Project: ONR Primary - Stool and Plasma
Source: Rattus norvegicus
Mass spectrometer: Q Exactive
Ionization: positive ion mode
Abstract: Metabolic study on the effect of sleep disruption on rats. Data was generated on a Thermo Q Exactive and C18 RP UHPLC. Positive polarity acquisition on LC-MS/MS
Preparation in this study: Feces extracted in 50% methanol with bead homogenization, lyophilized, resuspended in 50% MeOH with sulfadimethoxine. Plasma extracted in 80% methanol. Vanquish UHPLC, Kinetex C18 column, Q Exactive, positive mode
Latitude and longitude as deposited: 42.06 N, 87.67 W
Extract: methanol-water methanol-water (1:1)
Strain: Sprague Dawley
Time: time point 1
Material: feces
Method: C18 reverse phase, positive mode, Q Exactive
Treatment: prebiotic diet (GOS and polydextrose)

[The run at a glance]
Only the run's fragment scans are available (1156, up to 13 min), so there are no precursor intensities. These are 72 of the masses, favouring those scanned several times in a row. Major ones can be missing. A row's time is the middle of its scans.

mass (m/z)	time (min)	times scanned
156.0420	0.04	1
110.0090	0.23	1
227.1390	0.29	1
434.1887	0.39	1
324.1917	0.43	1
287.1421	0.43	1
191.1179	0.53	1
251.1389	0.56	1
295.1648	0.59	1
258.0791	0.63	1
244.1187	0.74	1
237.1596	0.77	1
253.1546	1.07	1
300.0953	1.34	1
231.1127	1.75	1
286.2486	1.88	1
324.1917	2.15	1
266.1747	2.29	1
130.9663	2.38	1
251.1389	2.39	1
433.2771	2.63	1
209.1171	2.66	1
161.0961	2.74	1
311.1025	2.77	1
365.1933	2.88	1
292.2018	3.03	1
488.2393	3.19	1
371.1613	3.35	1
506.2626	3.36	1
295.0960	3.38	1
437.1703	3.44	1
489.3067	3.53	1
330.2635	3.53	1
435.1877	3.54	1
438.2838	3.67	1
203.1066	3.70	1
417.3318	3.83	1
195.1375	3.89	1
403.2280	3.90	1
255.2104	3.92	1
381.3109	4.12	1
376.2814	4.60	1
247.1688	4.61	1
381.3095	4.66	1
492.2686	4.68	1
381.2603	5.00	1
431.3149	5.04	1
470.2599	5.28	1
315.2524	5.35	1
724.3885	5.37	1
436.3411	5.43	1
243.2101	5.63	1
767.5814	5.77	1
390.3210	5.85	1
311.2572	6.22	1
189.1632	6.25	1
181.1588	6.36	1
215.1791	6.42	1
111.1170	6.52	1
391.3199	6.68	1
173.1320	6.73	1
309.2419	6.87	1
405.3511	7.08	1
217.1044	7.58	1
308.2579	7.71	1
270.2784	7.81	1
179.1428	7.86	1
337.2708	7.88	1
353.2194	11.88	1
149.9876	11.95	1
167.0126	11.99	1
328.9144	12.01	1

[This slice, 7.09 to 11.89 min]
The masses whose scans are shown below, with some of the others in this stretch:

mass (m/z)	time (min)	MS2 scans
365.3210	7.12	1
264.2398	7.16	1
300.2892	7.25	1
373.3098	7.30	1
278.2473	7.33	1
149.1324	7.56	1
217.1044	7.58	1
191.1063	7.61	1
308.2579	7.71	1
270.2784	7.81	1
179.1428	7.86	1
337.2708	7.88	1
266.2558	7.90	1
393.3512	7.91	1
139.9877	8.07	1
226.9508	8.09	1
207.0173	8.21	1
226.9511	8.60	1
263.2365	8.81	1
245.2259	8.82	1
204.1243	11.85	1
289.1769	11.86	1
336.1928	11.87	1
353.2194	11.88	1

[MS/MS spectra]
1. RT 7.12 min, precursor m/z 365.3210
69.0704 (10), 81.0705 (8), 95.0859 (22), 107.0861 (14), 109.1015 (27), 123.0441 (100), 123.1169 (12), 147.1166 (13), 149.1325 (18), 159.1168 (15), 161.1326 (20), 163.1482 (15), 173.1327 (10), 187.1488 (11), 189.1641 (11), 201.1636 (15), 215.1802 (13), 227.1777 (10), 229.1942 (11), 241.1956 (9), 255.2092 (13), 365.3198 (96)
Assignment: Ion formula probably C27H41+. This ion alone may not settle the call.
Peak formulas, by exact mass: m/z 365.3198 C27H41+ precursor; m/z 241.1956 C18H25+; m/z 215.1802 C16H23+; m/z 201.1636 C15H21+; m/z 189.1641 C14H21+; m/z 187.1488 C14H19+; m/z 173.1327 C13H17+; m/z 163.1482 C12H19+; m/z 161.1326 C12H17+; m/z 159.1168 C12H15+; m/z 149.1325 C11H17+; m/z 147.1166 C11H15+; m/z 123.1169 C9H15+; m/z 109.1015 C8H13+; m/z 107.0861 C8H11+; m/z 95.0859 C7H11+; m/z 81.0705 C6H9+; m/z 69.0704 C5H9+

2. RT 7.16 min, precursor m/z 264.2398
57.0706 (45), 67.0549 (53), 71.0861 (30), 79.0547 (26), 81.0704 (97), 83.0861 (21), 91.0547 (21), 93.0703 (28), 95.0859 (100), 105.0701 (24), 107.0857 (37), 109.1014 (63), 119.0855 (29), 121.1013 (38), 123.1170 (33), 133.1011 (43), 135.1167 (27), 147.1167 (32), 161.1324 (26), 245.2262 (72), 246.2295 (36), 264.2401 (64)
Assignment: The ion is C18H31O+. The selected precursor is its M+1 isotope peak.

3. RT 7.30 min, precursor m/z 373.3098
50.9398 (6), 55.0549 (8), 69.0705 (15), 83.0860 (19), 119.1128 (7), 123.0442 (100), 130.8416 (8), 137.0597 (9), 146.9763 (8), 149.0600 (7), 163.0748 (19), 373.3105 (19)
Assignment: Ion formula probably C25H41O2+. This ion alone may not settle the call.
Peak formulas, by exact mass: m/z 373.3105 C25H41O2+ precursor; m/z 163.0748 C10H11O2+; m/z 149.0600 C9H9O2+; m/z 137.0597 C8H9O2+; m/z 123.0442 C7H7O2+; m/z 83.0860 C6H11+; m/z 69.0705 C5H9+; m/z 55.0549 C4H7+

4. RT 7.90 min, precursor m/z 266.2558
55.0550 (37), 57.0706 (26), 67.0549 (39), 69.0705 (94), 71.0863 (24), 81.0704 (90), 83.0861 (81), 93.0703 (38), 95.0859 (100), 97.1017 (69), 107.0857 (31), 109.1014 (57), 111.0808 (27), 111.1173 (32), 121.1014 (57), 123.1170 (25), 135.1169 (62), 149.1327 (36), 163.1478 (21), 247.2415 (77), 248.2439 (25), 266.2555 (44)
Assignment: Ion formula probably C18H33O+. The selected precursor is its M+1 isotope peak.

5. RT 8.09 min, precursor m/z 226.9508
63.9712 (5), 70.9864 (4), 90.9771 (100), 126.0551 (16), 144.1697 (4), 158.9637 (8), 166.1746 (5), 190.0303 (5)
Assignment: Likely salt cluster ion.

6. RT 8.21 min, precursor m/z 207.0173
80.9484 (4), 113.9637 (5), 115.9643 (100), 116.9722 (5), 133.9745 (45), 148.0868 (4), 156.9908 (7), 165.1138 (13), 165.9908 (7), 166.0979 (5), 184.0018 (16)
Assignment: Not annotated.

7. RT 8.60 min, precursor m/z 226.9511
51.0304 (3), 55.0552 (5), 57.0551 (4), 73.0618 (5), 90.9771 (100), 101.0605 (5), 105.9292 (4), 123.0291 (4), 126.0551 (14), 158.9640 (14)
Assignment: Likely salt cluster ion. A better scan would help confirm this.

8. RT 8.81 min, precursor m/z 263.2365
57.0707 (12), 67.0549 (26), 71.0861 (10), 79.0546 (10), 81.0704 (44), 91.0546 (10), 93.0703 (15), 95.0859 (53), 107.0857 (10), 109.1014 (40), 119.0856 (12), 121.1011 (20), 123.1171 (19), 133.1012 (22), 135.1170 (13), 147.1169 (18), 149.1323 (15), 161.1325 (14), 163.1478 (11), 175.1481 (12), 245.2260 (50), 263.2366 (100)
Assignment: The ion is C18H31O+.
Peak formulas, by exact mass: m/z 263.2366 C18H31O+ precursor; m/z 245.2260 C18H29+; m/z 175.1481 C13H19+; m/z 163.1478 C12H19+; m/z 161.1325 C12H17+; m/z 149.1323 C11H17+; m/z 147.1169 C11H15+; m/z 135.1170 C10H15+; m/z 133.1012 C10H13+; m/z 123.1171 C9H15+; m/z 121.1011 C9H13+; m/z 119.0856 C9H11+; m/z 109.1014 C8H13+; m/z 107.0857 C8H11+; m/z 95.0859 C7H11+; m/z 93.0703 C7H9+; m/z 91.0546 C7H7+; m/z 81.0704 C6H9+; m/z 79.0546 C6H7+; m/z 71.0861 C5H11+; m/z 67.0549 C5H7+; m/z 57.0707 C4H9+

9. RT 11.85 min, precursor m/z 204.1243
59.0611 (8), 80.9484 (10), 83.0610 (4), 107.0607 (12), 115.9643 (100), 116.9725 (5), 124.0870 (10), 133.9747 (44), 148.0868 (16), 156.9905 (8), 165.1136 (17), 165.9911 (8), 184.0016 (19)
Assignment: Ion formula probably C10H14N5+. This ion alone may not settle the call. Much of the strong signal is not assigned to this ion.

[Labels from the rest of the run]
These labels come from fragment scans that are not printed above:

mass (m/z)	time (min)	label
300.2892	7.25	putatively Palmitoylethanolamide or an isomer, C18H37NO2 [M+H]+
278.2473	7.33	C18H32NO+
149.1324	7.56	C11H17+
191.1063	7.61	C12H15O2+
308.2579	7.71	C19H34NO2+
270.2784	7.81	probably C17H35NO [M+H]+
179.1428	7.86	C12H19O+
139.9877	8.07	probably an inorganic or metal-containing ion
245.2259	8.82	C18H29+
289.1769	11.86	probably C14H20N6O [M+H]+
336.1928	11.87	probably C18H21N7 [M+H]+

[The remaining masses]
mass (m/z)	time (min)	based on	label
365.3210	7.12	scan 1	tentatively C27H41+
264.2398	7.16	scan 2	perhaps an isotope peak of C18H31O+
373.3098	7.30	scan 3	tentatively C25H41O2+
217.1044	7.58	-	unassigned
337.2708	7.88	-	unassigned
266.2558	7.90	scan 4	perhaps an isotope peak of C18H33O+
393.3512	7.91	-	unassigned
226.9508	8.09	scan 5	probably a salt cluster ion
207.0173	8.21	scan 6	unassigned
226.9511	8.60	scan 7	probably a salt cluster ion
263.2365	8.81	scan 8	C18H31O+
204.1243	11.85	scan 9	tentatively C10H14N5+ (the spectrum may be mixed)
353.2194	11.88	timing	probably [M+NH4]+ of the molecule that gives 336.1928 (C18H21N7)

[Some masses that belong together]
- At 11.87 min, 2 masses probably come from one molecule, C18H21N7: 336.1928 [M+H]+ and 353.2194 [M+NH4]+.